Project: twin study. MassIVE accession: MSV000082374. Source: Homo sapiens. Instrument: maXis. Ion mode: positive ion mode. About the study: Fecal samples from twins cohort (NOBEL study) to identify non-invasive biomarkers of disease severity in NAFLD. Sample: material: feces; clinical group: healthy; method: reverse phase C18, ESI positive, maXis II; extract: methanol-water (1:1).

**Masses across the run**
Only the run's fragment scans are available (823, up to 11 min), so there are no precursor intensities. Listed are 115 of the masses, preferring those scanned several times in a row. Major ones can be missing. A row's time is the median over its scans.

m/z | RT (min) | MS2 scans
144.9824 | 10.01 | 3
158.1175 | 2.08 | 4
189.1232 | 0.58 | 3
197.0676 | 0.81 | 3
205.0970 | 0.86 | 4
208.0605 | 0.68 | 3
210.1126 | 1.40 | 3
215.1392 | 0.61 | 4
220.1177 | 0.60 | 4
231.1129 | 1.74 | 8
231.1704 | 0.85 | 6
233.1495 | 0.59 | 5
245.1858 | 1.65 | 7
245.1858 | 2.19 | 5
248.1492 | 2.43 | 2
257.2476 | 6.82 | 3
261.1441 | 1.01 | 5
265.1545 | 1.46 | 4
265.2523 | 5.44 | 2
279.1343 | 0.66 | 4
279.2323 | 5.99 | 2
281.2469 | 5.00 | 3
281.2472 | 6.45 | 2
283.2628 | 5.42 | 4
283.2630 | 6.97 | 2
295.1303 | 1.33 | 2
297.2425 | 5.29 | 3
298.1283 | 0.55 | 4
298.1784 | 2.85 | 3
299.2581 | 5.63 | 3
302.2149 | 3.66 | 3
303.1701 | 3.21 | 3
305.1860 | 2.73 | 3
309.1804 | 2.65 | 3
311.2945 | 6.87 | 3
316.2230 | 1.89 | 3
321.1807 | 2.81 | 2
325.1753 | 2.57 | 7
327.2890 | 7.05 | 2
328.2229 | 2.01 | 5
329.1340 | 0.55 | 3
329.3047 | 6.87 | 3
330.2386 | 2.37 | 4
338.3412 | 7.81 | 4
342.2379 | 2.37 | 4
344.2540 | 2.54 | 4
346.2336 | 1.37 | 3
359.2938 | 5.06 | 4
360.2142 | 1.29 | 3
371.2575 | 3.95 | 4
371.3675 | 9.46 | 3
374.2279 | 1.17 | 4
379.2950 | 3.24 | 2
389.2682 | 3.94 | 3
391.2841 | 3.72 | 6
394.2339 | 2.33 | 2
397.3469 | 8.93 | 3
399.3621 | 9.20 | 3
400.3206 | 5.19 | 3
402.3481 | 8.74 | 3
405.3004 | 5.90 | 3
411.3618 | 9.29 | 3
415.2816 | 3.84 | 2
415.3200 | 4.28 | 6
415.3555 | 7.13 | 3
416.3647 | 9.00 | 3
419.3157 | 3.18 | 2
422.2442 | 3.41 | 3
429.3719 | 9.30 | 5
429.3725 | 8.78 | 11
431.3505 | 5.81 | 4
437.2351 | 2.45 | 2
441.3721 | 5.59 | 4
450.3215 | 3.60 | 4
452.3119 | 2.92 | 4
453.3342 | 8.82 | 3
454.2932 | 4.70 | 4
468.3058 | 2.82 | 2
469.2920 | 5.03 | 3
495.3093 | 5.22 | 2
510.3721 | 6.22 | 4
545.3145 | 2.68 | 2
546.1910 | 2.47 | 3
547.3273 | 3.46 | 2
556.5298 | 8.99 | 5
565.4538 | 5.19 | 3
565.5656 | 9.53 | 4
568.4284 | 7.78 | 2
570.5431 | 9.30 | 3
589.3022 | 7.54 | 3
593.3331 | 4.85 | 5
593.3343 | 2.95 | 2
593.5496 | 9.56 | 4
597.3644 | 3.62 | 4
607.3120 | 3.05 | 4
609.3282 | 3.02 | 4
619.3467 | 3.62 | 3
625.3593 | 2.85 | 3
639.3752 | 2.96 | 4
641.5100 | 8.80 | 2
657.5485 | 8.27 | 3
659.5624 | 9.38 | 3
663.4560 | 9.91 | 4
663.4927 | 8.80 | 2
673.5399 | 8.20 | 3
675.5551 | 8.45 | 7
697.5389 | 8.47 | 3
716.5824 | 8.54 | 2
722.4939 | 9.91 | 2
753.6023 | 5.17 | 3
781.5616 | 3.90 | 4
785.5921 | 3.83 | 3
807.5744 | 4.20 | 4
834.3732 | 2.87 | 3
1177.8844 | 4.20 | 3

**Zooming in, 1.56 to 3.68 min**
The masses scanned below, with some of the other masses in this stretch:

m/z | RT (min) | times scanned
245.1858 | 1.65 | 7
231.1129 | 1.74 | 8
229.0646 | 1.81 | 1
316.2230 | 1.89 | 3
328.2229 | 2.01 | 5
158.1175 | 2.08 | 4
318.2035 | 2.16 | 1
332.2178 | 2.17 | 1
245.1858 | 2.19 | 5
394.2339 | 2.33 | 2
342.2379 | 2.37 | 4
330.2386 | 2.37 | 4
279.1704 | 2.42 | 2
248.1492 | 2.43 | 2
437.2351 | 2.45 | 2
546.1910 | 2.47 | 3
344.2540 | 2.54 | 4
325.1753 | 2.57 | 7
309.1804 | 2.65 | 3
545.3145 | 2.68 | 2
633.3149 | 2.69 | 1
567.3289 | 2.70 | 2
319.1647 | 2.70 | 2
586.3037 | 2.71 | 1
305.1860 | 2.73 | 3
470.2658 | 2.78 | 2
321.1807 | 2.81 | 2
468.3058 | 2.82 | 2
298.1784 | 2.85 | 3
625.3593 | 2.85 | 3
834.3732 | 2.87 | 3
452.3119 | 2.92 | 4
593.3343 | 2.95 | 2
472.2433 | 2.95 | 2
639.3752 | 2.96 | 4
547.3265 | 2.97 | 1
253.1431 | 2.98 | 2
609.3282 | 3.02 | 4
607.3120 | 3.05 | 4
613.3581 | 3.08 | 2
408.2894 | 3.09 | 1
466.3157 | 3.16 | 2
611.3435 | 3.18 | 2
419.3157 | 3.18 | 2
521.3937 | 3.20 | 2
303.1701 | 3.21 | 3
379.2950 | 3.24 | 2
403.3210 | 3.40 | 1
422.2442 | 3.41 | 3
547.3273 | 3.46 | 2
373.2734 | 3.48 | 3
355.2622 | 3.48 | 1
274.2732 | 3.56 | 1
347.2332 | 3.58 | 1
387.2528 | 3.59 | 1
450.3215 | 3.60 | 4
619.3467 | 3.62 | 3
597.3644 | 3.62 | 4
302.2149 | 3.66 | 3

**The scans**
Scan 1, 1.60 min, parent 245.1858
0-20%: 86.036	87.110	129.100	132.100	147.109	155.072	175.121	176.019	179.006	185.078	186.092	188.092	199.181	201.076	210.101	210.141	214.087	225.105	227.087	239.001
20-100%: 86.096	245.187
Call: Ion C12H25N2O3+, likely [M+H]+ of C12H24N2O3; structure open. (p = 0.84). Likely class: Carboxylic acids and derivatives. A better scan would help confirm this.
Candidates for C12H24N2O3 [M+H]+, with the chance of each:
  Leucylleucine, CC(C)CC(N)C(=O)NC(CC(C)C)C(=O)O, p=17%
  H-Leu-Ile-OH, CCC(C)C(NC(=O)C(N)CC(C)C)C(=O)O, p=9%
  H-Ile-Leu-OH, CCC(C)C(N)C(=O)NC(CC(C)C)C(=O)O, p=3%
  none of these, p=71%
Peaks:
  86.096: C5H12N+
  199.181: C11H23N2O+
  245.187: C12H25N2O3+ precursor

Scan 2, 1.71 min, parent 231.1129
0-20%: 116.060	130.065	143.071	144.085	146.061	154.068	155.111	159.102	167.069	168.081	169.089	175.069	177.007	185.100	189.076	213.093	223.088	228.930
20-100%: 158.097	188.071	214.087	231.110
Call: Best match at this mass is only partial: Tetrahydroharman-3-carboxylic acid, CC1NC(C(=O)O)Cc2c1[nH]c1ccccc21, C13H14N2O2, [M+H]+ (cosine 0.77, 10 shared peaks). Candidate ion formulas, none certain: C13H15N2O2+, score 0.96. If right, neutral C13H14N2O2, [M+H]+. If C13H15N2O2+: peaks explained: 214.087 C13H12NO2+, 188.071 C11H10NO2+, 168.081 C12H10N+, 158.097 C11H12N+, 146.061 C9H8NO+, 130.065 C9H8N+. Precursor loses NH3 to 214.087.

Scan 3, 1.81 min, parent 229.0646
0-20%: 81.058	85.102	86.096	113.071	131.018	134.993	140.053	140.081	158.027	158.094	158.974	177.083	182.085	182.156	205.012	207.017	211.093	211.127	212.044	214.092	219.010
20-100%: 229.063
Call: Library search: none. Formula: undetermined. Low-mass fragments fit 113.071 C5H9N2O+, 86.096 C5H12N+. Commonly read as 86.096 (leucine or isoleucine immonium), though other structures fit.

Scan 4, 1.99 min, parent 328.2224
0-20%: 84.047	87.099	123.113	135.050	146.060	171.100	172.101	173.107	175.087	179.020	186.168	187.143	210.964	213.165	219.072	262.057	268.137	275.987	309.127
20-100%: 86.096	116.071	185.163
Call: Ion C16H30N3O4+, likely [M+H]+ of C16H29N3O4; structure open. (p = 0.80). Likely class: Carboxylic acids and derivatives.
Candidates for C16H29N3O4 [M+H]+, with the chance of each:
  Leu-Val-Pro, CC(C)CC(N)C(=O)NC(C(=O)N1CCCC1C(=O)O)C(C)C, p=15%
  Ile-Val-Pro, CCC(C)C(N)C(=O)NC(C(=O)N1CCCC1C(=O)O)C(C)C, p=15%
  Val-Leu-Pro, CC(C)CC(NC(=O)C(N)C(C)C)C(=O)N1CCCC1C(=O)O, p=11%
  Val-Ile-Pro, CCC(C)C(NC(=O)C(N)C(C)C)C(=O)N1CCCC1C(=O)O, p=10%
  none of these, p=49%
Peaks:
  86.096: C5H12N+
  116.071: C5H10NO2+
  146.060: C9H8NO+
  173.107: C11H13N2+
  175.087: C10H11N2O+
  185.163: C10H21N2O+
  187.143: C9H19N2O2+

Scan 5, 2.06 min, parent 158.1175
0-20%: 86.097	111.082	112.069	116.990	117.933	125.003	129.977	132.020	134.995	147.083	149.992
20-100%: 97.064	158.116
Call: Ion formula C8H16NO2+; adduct and structure open. A better scan would help confirm this.

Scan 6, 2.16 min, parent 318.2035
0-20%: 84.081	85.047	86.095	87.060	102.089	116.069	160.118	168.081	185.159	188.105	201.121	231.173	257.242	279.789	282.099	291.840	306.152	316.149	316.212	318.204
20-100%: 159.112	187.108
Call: Ion C14H28N3O5+, likely [M+H]+ of C14H27N3O5; structure open. A better scan would help confirm this. (p = 0.74).
Candidates for C14H27N3O5 [M+H]+, with the chance of each:
  Ser-Val-Ile, CCC(C)C(NC(=O)C(NC(=O)C(N)CO)C(C)C)C(=O)O, p=16%
  Ser-Ile-Val, CCC(C)C(NC(=O)C(N)CO)C(=O)NC(C(=O)O)C(C)C, p=9%
  Ser-Leu-Val, CC(C)CC(NC(=O)C(N)CO)C(=O)NC(C(=O)O)C(C)C, p=8%
  Ser-Val-Leu, CC(C)CC(NC(=O)C(NC(=O)C(N)CO)C(C)C)C(=O)O, p=6%
  Leu-Ser-Val, CC(C)CC(N)C(=O)NC(CO)C(=O)NC(C(=O)O)C(C)C, p=6%
  none of these, p=55%
Peaks:
  84.081: C5H10N+
  86.095: C5H12N+
  159.112: C7H15N2O2+
  168.081: C12H10N+
  187.108: C8H15N2O3+
  318.204: C14H28N3O5+ precursor

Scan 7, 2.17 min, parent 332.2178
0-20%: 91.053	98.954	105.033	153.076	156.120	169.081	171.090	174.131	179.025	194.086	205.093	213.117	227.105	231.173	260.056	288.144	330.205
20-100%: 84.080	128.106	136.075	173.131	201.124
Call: Ion formula C15H30N3O5+; adduct and structure open. A better scan would help confirm this.

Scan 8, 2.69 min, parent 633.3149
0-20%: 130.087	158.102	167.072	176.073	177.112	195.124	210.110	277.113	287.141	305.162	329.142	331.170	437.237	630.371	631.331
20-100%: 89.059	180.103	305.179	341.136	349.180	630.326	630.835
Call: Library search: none. Formula: undetermined. Low-mass fragments fit 130.087 C6H12NO2+, 89.059 C4H9O2+. Commonly read as 89.059 (polyethylene glycol unit), though other structures fit.

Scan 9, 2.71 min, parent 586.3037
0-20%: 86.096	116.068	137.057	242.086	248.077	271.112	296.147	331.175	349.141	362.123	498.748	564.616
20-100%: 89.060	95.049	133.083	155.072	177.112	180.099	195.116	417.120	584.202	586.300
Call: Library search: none. Formula: undetermined. Low-mass fragments fit 89.060 C4H9O2+, 86.096 C5H12N+. Commonly read as 89.060 (polyethylene glycol unit), 86.096 (leucine or isoleucine immonium), though other structures fit.

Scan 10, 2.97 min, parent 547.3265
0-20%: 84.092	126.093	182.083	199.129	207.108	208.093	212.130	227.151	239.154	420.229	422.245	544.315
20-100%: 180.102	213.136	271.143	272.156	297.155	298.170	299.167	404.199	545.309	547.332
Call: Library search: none. Formula: undetermined.

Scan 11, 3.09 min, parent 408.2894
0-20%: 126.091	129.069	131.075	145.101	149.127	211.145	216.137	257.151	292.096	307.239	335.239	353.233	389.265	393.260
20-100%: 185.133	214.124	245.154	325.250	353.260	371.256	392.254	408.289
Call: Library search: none. Formula: undetermined. Low-mass fragments fit 149.127 C6H17N2O2+, 145.101 C11H13+, 129.069 C10H9+.

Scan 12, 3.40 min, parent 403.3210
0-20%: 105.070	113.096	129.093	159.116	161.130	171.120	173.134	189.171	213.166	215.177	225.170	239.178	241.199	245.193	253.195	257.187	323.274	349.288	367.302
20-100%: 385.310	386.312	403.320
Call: Ion formula C26H43O3+; adduct and structure open. A better scan would help confirm this. (p = 0.96).
Peaks:
  113.096: C7H13O+
  159.116: C12H15+
  323.274: C24H35+
  349.288: C26H37+
  385.310: C26H41O2+
  403.320: C26H43O3+ precursor

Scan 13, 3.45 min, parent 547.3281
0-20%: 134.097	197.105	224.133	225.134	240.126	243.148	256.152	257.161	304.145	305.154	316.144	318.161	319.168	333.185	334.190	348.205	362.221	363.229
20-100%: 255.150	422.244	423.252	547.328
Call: Ion C32H43N4O4+, likely [M+H]+ of C32H42N4O4; structure open. A better scan would help confirm this. (p = 0.74).
Peaks:
  197.105: C10H15NO3+•
  225.134: C10H17N4O2+
  243.148: C15H19N2O+
  257.161: C11H21N4O3+
  305.154: C21H21O2+
  316.144: C20H18N3O+
  318.161: C20H20N3O+
  319.168: C22H23O2+
  333.185: C23H25O2+
  334.190: C21H24N3O+
  348.205: C22H26N3O+
  362.221: C23H28N3O+
  422.244: C25H32N3O3+
  423.252: C27H35O4+
  547.328: C32H43N4O4+ precursor

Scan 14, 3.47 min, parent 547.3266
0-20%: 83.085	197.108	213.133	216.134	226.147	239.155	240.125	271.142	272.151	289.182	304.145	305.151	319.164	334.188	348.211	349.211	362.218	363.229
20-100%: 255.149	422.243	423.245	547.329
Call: Ion C32H43N4O4+, likely [M+H]+ of C32H42N4O4; structure open. A better scan would help confirm this. (p = 0.74).
Peaks:
  83.085: C6H11+
  197.108: C13H13N2+
  216.134: C9H18N3O3+
  226.147: C15H18N2+•
  239.155: C16H19N2+
  255.149: C16H19N2O+
  271.142: C16H19N2O2+
  304.145: C19H18N3O+
  319.164: C17H23N2O4+
  349.211: C19H29N2O4+
  422.243: C25H32N3O3+
  547.329: C32H43N4O4+ precursor

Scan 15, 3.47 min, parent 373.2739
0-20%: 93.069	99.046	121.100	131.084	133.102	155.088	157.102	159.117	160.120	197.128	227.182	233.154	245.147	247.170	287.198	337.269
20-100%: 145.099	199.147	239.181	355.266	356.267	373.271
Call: Ion formula C24H37O3+; adduct and structure open. A better scan would help confirm this.

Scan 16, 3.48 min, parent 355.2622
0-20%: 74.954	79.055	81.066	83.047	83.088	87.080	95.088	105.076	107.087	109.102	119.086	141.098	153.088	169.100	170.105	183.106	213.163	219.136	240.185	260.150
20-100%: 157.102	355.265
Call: Best ion formula, uncertain: C24H35O2+.

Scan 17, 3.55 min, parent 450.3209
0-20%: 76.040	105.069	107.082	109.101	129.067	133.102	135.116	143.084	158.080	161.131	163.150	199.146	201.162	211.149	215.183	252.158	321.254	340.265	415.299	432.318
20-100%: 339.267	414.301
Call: [M+H]+ of C26H43NO5; best candidate, uncertain: glycodeoxycholic acid, CC(CCC(=O)NCC(=O)O)C1CCC2C3CCC4CC(O)CCC4(C)C3CC(O)C12C. (p = 0.52). Likely class: Steroids and steroid derivatives. A better scan would help confirm this.
Candidates for C26H43NO5 [M+H]+, with the chance of each:
  glycodeoxycholic acid, CC(CCC(=O)NCC(=O)O)C1CCC2C3CCC4CC(O)CCC4(C)C3CC(O)C12C, p=52%
  none of these, p=48%
Peaks:
  105.069: C8H9+
  109.101: C8H13+
  135.116: C10H15+
  158.080: C7H12NO3+
  211.149: C16H19+
  252.158: C14H22NO3+
  339.267: C24H35O+
  414.301: C26H40NO3+

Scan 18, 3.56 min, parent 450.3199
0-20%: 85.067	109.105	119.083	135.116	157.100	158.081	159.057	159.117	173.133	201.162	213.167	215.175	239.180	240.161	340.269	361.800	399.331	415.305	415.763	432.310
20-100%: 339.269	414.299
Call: [M+H]+ of C26H43NO5; best candidate, uncertain: glycodeoxycholic acid, CC(CCC(=O)NCC(=O)O)C1CCC2C3CCC4CC(O)CCC4(C)C3CC(O)C12C. (p = 0.56). Likely class: Steroids and steroid derivatives.
Candidates for C26H43NO5 [M+H]+, with the chance of each:
  glycodeoxycholic acid, CC(CCC(=O)NCC(=O)O)C1CCC2C3CCC4CC(O)CCC4(C)C3CC(O)C12C, p=56%
  none of these, p=44%
Peaks:
  135.116: C10H15+
  157.100: C12H13+
  158.081: C7H12NO3+
  159.117: C12H15+
  173.133: C13H17+
  239.180: C18H23+
  339.269: C24H35O+
  414.299: C26H40NO3+
  432.310: C26H42NO4+

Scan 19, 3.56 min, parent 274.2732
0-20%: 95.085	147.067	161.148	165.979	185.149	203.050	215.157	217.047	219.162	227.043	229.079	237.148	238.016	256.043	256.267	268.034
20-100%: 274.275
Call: Best ion formula, uncertain: C16H36NO2+. A better scan would help confirm this.

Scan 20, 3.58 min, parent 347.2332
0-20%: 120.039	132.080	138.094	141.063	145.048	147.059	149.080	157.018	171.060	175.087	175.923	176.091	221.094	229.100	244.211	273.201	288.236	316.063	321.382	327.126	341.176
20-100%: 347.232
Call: Ion formula C20H31N2O3+; adduct and structure open. A better scan would help confirm this.

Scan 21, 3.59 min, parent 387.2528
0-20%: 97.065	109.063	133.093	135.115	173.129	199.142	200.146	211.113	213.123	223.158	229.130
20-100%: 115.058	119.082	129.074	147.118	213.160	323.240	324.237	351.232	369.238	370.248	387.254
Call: Ion formula C24H35O4+; adduct and structure open. Much of the strong signal is not assigned to this ion.

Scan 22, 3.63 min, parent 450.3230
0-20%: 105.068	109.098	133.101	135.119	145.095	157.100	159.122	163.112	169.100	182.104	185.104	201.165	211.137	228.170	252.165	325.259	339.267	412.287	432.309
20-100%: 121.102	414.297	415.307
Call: [M+H]+ of C26H43NO5; probably glycodeoxycholic acid, CC(CCC(=O)NCC(=O)O)C1CCC2C3CCC4CC(O)CCC4(C)C3CC(O)C12C or a near isomer. (p = 0.76). Likely class: Steroids and steroid derivatives.
Candidates for C26H43NO5 [M+H]+, with the chance of each:
  glycodeoxycholic acid, CC(CCC(=O)NCC(=O)O)C1CCC2C3CCC4CC(O)CCC4(C)C3CC(O)C12C, p=18%
  Glycoursodeoxycholic acid, CC(CCC(=O)NCC(=O)O)C1CCC2C3C(O)CC4CC(O)CCC4(C)C3CCC12C, p=9%
  CC(CCC(=O)NCC(=O)O)C1CCC2C3C(O)CC4CCCCC4(C)C3CC(O)C12C (in silico), p=6%
  none of these, p=67%
Peaks:
  121.102: C9H13+
  133.101: C10H13+
  157.100: C12H13+
  163.112: C11H15O+
  169.100: C13H13+
  339.267: C24H35O+
  414.297: C26H40NO3+
  415.307: C26H41NO3+•
  432.309: C26H42NO4+

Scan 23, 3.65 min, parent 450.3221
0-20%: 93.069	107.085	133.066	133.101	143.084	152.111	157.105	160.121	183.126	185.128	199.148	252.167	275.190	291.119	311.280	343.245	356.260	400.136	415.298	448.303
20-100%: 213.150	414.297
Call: [M+H]+ of C26H43NO5; a weak lead is Glycoursodeoxycholic acid, CC(CCC(=O)NCC(=O)O)C1CCC2C3C(O)CC4CC(O)CCC4(C)C3CCC12C or something close to it. (p = 0.56).
Peaks:
  107.085: C8H11+
  133.101: C10H13+
  199.148: C15H19+
  213.150: C15H19N+•
  343.245: C19H35O5+
  356.260: C23H34NO2+
  414.297: C26H40NO3+

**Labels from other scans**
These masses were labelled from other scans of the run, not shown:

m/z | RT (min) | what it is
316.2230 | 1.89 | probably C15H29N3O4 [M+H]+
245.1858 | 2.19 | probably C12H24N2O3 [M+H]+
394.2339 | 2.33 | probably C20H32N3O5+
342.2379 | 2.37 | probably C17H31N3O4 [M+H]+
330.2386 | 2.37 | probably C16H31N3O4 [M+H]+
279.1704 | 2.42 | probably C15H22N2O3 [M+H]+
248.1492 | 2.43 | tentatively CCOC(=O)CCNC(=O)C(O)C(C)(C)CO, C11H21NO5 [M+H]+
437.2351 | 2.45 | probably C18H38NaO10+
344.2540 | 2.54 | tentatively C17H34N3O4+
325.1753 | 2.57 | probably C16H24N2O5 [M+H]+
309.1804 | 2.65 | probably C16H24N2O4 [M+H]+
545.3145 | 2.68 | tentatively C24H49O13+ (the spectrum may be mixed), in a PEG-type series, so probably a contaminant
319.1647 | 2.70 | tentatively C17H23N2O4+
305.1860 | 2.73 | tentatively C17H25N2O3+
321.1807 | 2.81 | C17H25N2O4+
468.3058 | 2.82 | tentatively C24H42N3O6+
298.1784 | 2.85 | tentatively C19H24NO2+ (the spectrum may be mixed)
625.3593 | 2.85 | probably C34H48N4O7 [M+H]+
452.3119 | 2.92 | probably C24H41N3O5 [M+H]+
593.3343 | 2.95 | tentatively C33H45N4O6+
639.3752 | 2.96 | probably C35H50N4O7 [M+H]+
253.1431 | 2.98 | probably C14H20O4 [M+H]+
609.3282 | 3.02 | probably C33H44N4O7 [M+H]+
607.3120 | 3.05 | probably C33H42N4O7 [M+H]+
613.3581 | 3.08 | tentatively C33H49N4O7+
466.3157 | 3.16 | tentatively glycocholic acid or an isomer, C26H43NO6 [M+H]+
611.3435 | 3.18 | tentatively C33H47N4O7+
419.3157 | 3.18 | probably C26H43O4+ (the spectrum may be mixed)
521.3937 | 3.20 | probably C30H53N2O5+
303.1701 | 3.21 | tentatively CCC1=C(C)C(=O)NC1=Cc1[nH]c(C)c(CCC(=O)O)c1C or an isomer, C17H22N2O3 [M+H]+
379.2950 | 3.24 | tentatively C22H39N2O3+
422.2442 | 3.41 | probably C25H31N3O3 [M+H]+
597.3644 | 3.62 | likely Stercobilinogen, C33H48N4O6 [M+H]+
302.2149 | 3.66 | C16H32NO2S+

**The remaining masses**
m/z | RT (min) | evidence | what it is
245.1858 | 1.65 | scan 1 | probably C12H24N2O3 [M+H]+
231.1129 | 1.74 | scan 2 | unassigned
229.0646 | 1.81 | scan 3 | unassigned
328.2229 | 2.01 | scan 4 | probably C16H29N3O4 [M+H]+
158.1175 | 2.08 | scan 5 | probably C8H16NO2+
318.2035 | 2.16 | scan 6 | probably C14H27N3O5 [M+H]+
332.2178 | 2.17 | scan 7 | probably C15H30N3O5+
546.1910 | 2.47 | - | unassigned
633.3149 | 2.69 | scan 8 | unassigned
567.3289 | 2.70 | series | likely a PEG-type polymer or detergent, one of a series with steps of C2H4O
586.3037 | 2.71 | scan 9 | unassigned
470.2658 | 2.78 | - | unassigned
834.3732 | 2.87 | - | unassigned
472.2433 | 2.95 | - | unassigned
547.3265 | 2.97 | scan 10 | unassigned
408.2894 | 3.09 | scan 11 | unassigned
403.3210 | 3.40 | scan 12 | probably C26H43O3+
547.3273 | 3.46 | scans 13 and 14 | probably C32H42N4O4 [M+H]+
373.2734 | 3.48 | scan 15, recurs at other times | probably C24H37O3+ (perhaps background, or a peak's tail)
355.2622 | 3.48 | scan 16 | tentatively C24H35O2+
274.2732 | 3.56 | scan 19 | tentatively C16H36NO2+
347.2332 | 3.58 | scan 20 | probably C20H31N2O3+
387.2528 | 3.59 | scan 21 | probably C24H35O4+ (the spectrum may be mixed)
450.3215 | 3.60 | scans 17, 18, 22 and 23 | likely glycodeoxycholic acid or an isomer, C26H43NO5 [M+H]+
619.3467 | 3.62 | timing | probably [M+Na]+ of the molecule that gives 597.3644 (likely Stercobilinogen)

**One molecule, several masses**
- At 3.62 min, 2 masses probably come from one molecule, likely Stercobilinogen (C33H48N4O6): 597.3644 [M+H]+ and 619.3467 [M+Na]+.